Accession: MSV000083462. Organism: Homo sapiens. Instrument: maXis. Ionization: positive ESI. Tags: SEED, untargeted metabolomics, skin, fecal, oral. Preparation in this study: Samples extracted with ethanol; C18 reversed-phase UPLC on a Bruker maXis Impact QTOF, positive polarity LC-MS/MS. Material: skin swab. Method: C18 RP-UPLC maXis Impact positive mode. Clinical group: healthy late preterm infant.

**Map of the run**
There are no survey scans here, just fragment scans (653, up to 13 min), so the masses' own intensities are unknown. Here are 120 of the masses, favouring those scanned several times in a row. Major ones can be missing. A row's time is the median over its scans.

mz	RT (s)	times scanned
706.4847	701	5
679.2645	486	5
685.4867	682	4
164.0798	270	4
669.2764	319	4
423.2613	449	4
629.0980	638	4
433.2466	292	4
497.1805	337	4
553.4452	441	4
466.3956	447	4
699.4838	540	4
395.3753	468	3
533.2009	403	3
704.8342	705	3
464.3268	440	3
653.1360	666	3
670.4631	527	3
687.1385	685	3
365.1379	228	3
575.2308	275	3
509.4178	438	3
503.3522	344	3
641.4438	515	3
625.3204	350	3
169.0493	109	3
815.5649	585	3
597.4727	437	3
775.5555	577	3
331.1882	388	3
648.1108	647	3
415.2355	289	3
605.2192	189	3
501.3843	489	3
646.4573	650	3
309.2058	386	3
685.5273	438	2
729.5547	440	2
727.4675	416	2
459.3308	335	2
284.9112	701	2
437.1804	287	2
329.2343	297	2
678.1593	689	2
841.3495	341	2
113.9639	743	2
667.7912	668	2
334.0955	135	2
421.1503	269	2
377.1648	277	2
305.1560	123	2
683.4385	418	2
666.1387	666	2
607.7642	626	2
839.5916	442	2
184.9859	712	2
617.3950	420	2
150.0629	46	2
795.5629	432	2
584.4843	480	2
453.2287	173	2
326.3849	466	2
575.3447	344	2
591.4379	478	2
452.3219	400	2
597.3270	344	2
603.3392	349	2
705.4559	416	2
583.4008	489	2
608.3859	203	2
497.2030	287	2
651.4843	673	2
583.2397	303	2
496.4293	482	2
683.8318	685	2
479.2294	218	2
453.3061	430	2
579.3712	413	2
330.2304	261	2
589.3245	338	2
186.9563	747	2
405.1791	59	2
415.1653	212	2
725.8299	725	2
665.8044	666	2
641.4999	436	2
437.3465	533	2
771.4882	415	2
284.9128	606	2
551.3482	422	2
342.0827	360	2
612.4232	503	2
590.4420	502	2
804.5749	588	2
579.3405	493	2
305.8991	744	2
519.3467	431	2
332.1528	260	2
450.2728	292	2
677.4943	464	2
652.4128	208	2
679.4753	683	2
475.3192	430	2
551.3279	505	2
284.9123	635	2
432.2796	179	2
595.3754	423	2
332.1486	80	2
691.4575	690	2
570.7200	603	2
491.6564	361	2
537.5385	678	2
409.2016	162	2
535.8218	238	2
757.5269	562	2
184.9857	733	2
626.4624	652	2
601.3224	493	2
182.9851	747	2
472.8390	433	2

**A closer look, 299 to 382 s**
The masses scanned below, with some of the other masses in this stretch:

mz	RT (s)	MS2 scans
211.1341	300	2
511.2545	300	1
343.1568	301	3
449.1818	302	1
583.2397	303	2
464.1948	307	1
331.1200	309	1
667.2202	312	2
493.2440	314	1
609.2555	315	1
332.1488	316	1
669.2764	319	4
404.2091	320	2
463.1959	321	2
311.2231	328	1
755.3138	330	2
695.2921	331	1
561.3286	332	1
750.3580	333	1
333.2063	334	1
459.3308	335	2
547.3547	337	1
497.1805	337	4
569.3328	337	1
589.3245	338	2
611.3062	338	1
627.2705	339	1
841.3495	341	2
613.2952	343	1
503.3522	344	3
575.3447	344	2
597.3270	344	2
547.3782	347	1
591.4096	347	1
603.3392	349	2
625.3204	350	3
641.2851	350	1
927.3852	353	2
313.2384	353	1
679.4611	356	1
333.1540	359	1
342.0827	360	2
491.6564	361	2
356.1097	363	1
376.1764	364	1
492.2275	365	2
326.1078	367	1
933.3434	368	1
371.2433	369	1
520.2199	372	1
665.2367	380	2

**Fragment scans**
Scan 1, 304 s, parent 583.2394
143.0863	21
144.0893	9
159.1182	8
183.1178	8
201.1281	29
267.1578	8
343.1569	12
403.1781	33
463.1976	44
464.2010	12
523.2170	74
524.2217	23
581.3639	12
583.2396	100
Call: Ion formula probably C26H40NaO13+. Confidence 0.58.
Peaks:
  143.0863: C11H11+
  159.1182: C12H15+
  183.1178: C14H15+
  201.1281: C14H17O+
  343.1569: C13H27O10+
  523.2170: C24H36NaO11+
  583.2396: C26H40NaO13+ precursor

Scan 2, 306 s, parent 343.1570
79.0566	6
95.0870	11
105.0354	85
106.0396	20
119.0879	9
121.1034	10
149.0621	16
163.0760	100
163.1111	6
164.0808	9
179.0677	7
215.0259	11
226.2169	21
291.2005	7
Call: [M+H]+ of C20H22O5; a weak lead is Di(propylene glycol) dibenzoate, CC(COCC(C)OC(=O)c1ccccc1)OC(=O)c1ccccc1 or something close to it. A better scan would help confirm this. Confidence 0.57.
Ranked candidates for C20H22O5 [M+H]+:
  Di(propylene glycol) dibenzoate, CC(COCC(C)OC(=O)c1ccccc1)OC(=O)c1ccccc1: 28%
  2-(2-benzoyloxypropoxy)propyl benzoate, CC(COC(=O)c1ccccc1)OCC(C)OC(=O)c1ccccc1: 17%
  3-(3-benzoyloxypropoxy)propyl benzoate, O=C(OCCCOCCCOC(=O)c1ccccc1)c1ccccc1: 8%
  none of these: 47%
Peaks:
  95.0870: C7H11+
  105.0354: C7H5O+
  163.0760: C10H11O2+
  163.1111: C11H15O+

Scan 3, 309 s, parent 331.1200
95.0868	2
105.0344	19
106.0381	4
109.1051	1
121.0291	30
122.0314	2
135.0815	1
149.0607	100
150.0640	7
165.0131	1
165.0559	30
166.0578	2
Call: C18H19O6+; most likely C18H18O6 as [M+H]+. No structure assigned. Confidence 0.91. Class: Benzene and substituted derivatives. A better scan would help confirm this.
Ranked candidates for C18H18O6 [M+H]+:
  O=C(OCCOCCOC(=O)c1ccc(O)cc1)c1ccccc1 (in silico): 15%
  O=C(OCCOCCOC(=O)c1ccccc1O)c1ccccc1 (in silico): 6%
  none of these: 79%
Peaks:
  105.0344: C7H5O+
  121.0291: C7H5O2+
  149.0607: C9H9O2+
  165.0559: C9H9O3+

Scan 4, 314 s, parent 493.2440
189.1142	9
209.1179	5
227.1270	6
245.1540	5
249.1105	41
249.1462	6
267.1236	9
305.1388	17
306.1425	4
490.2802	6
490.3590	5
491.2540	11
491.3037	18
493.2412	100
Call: C24H38NaO9+; most likely C24H38O9 as [M+Na]+. No structure assigned. A better scan would help confirm this. Confidence 0.79.
Peaks:
  189.1142: C9H17O4+
  209.1179: C12H17O3+
  493.2412: C24H38NaO9+ precursor

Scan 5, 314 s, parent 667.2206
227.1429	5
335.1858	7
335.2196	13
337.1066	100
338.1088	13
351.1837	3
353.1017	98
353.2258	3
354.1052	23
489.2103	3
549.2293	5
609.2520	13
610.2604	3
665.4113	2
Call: Formula candidates: C31H39O16+ 0.44; C29H40NaO16+ 0.18; C38H35O11+ 0.10. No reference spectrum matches.

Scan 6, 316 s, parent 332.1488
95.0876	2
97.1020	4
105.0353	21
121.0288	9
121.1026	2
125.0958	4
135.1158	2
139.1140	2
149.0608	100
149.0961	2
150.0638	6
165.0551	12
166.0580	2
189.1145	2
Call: [M+NH4]+ of C18H18O5, probably Diethylene glycol dibenzoate, O=C(OCCOCCOC(=O)c1ccccc1)c1ccccc1. Confidence 0.80. Class: Benzene and substituted derivatives.
Ranked candidates for C18H18O5 [M+NH4]+:
  Diethylene glycol dibenzoate, O=C(OCCOCCOC(=O)c1ccccc1)c1ccccc1: 80%
  1-(1-benzoyloxyethoxy)ethyl benzoate, CC(OC(=O)c1ccccc1)OC(C)OC(=O)c1ccccc1: 4%
  none of these: 16%
Peaks:
  97.1020: C7H13+
  105.0353: C7H5O+ benzoyl
  121.0288: C7H5O2+ (piece *OC(=O)c1ccccc1)
  125.0958: C8H13O+
  149.0608: C9H9O2+ (piece *CCOC(=O)c1ccccc1)
  165.0551: C9H9O3+ (piece *OCCOC(=O)c1ccccc1)

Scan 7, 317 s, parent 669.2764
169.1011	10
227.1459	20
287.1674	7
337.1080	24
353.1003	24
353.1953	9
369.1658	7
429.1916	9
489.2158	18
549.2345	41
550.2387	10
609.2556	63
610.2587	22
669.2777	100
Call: Ion formula probably C30H46NaO15+. Confidence 0.69.
Peaks:
  227.1459: C16H19O+
  287.1674: C18H23O3+
  369.1658: C20H26NaO5+
  429.1916: C22H30NaO7+
  669.2777: C30H46NaO15+ precursor

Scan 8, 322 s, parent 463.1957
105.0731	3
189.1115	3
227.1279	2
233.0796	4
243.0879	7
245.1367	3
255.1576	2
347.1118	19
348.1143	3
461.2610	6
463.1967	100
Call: Ion formula probably C22H32NaO9+. A better scan would help confirm this. Confidence 0.88.
Peaks:
  189.1115: C9H17O4+
  243.0879: C11H15O6+
  347.1118: C16H20NaO7+
  463.1967: C22H32NaO9+ precursor

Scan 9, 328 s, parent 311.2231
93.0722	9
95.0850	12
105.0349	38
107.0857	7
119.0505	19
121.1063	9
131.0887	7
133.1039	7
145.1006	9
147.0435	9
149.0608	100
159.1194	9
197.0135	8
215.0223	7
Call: Composition C18H31O4+; not identified further. A better scan would help confirm this. Confidence 0.95.
Peaks:
  95.0850: C7H11+
  105.0349: C7H5O+
  107.0857: C8H11+
  119.0505: C8H7O+
  145.1006: C11H13+
  147.0435: C9H7O2+
  149.0608: C9H9O2+

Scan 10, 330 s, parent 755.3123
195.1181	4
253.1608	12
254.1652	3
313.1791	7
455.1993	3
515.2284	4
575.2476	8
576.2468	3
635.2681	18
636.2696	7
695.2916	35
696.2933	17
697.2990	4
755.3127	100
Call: Ion formula probably C34H52NaO17+. Confidence 0.67.
Peaks:
  195.1181: C15H15+
  253.1608: C18H21O+
  575.2476: C28H40NaO11+
  755.3127: C34H52NaO17+ precursor

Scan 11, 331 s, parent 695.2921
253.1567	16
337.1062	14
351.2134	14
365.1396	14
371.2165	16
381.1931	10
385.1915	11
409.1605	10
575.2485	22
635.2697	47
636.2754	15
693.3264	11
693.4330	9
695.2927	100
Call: C32H48NaO15+; most likely C32H48O15 as [M+Na]+. No structure assigned. A better scan would help confirm this. Confidence 0.74.
Peaks:
  371.2165: C21H32NaO4+
  635.2697: C30H44NaO13+
  695.2927: C32H48NaO15+ precursor

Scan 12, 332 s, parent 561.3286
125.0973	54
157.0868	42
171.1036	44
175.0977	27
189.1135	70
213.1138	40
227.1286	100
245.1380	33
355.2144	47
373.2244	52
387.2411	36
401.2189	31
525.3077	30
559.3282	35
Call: Ion formula probably C28H49O11+.
Peaks:
  125.0973: C8H13O+
  157.0868: C8H13O3+
  171.1036: C9H15O3+
  175.0977: C8H15O4+
  189.1135: C9H17O4+
  213.1138: C11H17O4+
  227.1286: C12H19O4+
  245.1380: C12H21O5+
  355.2144: C19H31O6+
  373.2244: C19H33O7+
  387.2411: C20H35O7+
  401.2189: C20H33O8+
  525.3077: C28H45O9+

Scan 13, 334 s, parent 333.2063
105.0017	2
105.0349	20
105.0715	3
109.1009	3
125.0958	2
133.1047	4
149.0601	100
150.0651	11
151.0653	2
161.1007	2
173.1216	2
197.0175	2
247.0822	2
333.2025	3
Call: Ion formula probably C20H29O4+. A better scan would help confirm this. Confidence 0.83.
Peaks:
  105.0349: C7H5O+
  149.0601: C9H9O2+

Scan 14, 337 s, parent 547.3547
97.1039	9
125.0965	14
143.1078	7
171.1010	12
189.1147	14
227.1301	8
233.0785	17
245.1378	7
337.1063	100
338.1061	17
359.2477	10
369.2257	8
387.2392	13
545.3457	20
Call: Ion formula probably C28H51O10+. A better scan would help confirm this.

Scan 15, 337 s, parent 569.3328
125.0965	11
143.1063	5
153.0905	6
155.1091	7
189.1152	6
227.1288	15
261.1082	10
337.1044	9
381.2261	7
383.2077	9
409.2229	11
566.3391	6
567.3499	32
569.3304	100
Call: Ion formula probably C28H50NaO10+. A better scan would help confirm this. Confidence 0.72.
Peaks:
  125.0965: C8H13O+
  143.1063: C8H15O2+
  227.1288: C12H19O4+
  261.1082: C13H18NaO4+
  409.2229: C20H34NaO7+
  569.3304: C28H50NaO10+ precursor

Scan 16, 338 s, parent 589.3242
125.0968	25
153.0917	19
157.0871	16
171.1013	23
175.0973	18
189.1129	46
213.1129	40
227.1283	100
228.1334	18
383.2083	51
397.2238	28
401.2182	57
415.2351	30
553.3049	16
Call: Ion formula probably C29H49O12+. This ion alone may not settle the call. Confidence 0.84.
Peaks:
  125.0968: C8H13O+
  153.0917: C9H13O2+
  157.0871: C8H13O3+
  171.1013: C9H15O3+
  175.0973: C8H15O4+
  189.1129: C9H17O4+
  213.1129: C11H17O4+
  227.1283: C12H19O4+
  383.2083: C20H31O7+
  397.2238: C21H33O7+
  401.2182: C20H33O8+
  415.2351: C21H35O8+
  553.3049: C29H45O10+

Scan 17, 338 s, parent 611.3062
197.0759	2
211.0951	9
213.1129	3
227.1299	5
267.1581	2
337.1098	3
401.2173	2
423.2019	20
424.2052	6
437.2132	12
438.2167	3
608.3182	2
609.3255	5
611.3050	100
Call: Ion formula probably C29H48NaO12+.
Peaks:
  213.1129: C11H17O4+
  227.1299: C12H19O4+
  611.3050: C29H48NaO12+ precursor

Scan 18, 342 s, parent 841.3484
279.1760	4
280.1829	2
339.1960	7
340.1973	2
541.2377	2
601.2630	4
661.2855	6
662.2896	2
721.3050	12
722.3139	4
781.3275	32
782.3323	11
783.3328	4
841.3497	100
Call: Losses from the precursor: C2H4O2 to 781.3275, C6H12O6 to 661.2855. No formula scored well. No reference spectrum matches.

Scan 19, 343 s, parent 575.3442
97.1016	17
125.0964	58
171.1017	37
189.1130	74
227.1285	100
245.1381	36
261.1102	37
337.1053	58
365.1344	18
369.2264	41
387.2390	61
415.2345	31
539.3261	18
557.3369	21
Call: Ion formula probably C29H51O11+.
Peaks:
  97.1016: C7H13+
  125.0964: C8H13O+
  171.1017: C9H15O3+
  189.1130: C9H17O4+
  227.1285: C12H19O4+
  245.1381: C12H21O5+
  261.1102: C15H17O4+
  369.2264: C20H33O6+
  387.2390: C20H35O7+
  415.2345: C21H35O8+
  539.3261: C29H47O9+
  557.3369: C29H49O10+

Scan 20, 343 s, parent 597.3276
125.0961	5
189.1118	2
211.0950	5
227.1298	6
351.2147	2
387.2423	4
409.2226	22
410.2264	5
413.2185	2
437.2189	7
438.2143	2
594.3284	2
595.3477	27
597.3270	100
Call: Composition C29H50NaO11+; not identified further. Confidence 0.98. Class: Glycerolipids.
Peaks:
  125.0961: C8H13O+
  189.1118: C9H17O4+
  227.1298: C12H19O4+
  387.2423: C20H35O7+
  437.2189: C21H34NaO8+
  597.3270: C29H50NaO11+ precursor

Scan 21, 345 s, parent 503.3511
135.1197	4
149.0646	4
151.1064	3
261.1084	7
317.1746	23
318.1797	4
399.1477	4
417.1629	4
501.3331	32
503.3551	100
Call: Ion formula probably C29H47N2O5+. This ion alone may not settle the call.

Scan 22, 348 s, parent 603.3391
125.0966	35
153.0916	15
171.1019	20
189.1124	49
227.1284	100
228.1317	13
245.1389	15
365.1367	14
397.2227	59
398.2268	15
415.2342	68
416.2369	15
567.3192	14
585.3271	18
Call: Ion formula probably C30H51O12+.
Peaks:
  125.0966: C8H13O+
  153.0916: C9H13O2+
  171.1019: C9H15O3+
  189.1124: C9H17O4+
  227.1284: C12H19O4+
  245.1389: C12H21O5+
  397.2227: C21H33O7+
  415.2342: C21H35O8+
  567.3192: C30H47O10+
  585.3271: C30H49O11+

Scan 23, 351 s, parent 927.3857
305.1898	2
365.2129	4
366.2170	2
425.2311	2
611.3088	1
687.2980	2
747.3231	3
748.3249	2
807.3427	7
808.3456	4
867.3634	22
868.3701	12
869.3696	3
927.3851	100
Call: Losses from the precursor: C2H4O2 to 867.3634, C6H12O6 to 747.3231. No formula scored well. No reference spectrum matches.

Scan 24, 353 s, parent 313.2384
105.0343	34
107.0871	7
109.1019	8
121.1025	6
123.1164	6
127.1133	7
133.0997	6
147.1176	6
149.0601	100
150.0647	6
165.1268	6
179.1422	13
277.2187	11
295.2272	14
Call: Composition C18H33O4+; not identified further. A better scan would help confirm this. Confidence 0.95.
Peaks:
  105.0343: C7H5O+
  107.0871: C8H11+
  109.1019: C8H13+
  121.1025: C9H13+
  123.1164: C9H15+
  127.1133: C8H15O+
  133.0997: C10H13+
  147.1176: C11H15+
  149.0601: C9H9O2+
  165.1268: C11H17O+
  179.1422: C12H19O+
  277.2187: C18H29O2+
  295.2272: C18H31O3+

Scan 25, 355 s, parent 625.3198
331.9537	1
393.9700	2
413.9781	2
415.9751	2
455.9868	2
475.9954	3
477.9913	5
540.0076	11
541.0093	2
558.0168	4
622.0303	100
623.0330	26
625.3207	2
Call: Ion formula probably C30H50NaO12+. A better scan would help confirm this. Some main peaks are unassigned, so the spectrum may be mixed.

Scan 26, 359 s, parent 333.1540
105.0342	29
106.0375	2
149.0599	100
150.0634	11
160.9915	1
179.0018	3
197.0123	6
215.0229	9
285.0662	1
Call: [M+NH4]+ of C18H18O5, probably Diethylene glycol dibenzoate, O=C(OCCOCCOC(=O)c1ccccc1)c1ccccc1. What was isolated is the M+1 isotope of that ion. Confidence 0.73.

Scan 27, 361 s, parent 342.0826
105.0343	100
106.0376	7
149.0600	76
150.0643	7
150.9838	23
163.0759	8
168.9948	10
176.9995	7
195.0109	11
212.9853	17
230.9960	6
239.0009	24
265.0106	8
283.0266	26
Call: Probably not a sample metabolite as such: calcium adduct ion, CaC17H19N2OCl+. Confidence 0.55.

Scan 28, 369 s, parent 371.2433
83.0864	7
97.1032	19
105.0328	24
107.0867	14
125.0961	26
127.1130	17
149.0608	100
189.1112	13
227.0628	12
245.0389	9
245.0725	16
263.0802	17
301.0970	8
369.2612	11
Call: Ion formula probably C20H35O6+. This ion alone may not settle the call. Confidence 0.52.
Peaks:
  83.0864: C6H11+
  97.1032: C7H13+
  105.0328: C7H5O+
  107.0867: C8H11+
  125.0961: C8H13O+
  127.1130: C8H15O+
  149.0608: C9H9O2+
  189.1112: C9H17O4+

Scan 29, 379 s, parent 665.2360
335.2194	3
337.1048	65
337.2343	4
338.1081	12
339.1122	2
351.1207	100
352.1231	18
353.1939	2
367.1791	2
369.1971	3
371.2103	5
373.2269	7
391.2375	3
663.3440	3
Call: Formula candidates: C32H42O13P+ 0.14. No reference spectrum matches.

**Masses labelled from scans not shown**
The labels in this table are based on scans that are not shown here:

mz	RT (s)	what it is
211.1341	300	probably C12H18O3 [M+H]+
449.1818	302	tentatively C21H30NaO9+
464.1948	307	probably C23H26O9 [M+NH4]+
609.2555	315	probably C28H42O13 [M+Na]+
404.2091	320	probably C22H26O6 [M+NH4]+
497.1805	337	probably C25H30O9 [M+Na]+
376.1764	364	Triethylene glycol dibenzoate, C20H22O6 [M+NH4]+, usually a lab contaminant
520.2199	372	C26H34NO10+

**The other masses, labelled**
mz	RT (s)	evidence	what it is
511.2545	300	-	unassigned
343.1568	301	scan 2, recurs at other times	tentatively Di(propylene glycol) dibenzoate or an isomer, C20H22O5 [M+H]+, usually a lab contaminant (perhaps background, or a peak's tail)
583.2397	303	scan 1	tentatively C26H40NaO13+
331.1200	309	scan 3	probably C18H18O6 [M+H]+
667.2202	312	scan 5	unassigned
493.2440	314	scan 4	probably C24H38O9 [M+Na]+
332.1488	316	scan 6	likely Diethylene glycol dibenzoate, C18H18O5 [M+NH4]+, usually a lab contaminant
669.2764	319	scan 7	tentatively C30H46NaO15+
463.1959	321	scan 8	tentatively C22H32NaO9+
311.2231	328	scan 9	probably C18H31O4+
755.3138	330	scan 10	tentatively C34H52NaO17+
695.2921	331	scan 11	probably C32H48O15 [M+Na]+
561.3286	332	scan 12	tentatively C28H49O11+
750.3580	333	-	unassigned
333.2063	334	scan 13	tentatively C20H29O4+
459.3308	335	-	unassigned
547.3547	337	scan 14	tentatively C28H51O10+
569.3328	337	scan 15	tentatively C28H50NaO10+
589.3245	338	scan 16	tentatively C29H49O12+
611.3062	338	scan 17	tentatively C29H48NaO12+
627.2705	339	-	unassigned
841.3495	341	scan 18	unassigned
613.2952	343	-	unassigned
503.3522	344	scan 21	tentatively C29H47N2O5+
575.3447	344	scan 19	tentatively C29H51O11+
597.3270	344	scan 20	C29H50NaO11+
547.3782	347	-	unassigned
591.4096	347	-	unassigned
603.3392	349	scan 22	tentatively C30H51O12+
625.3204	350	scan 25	tentatively C30H50NaO12+ (the spectrum may be mixed)
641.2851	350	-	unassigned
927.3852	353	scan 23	unassigned
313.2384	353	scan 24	probably C18H33O4+
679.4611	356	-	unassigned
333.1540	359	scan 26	perhaps an isotope peak of C18H22NO5+
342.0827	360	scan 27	probably a calcium adduct ion
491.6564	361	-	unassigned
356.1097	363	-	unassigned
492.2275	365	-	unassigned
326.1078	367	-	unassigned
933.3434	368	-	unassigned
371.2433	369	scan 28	tentatively C20H35O6+
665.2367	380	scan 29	unassigned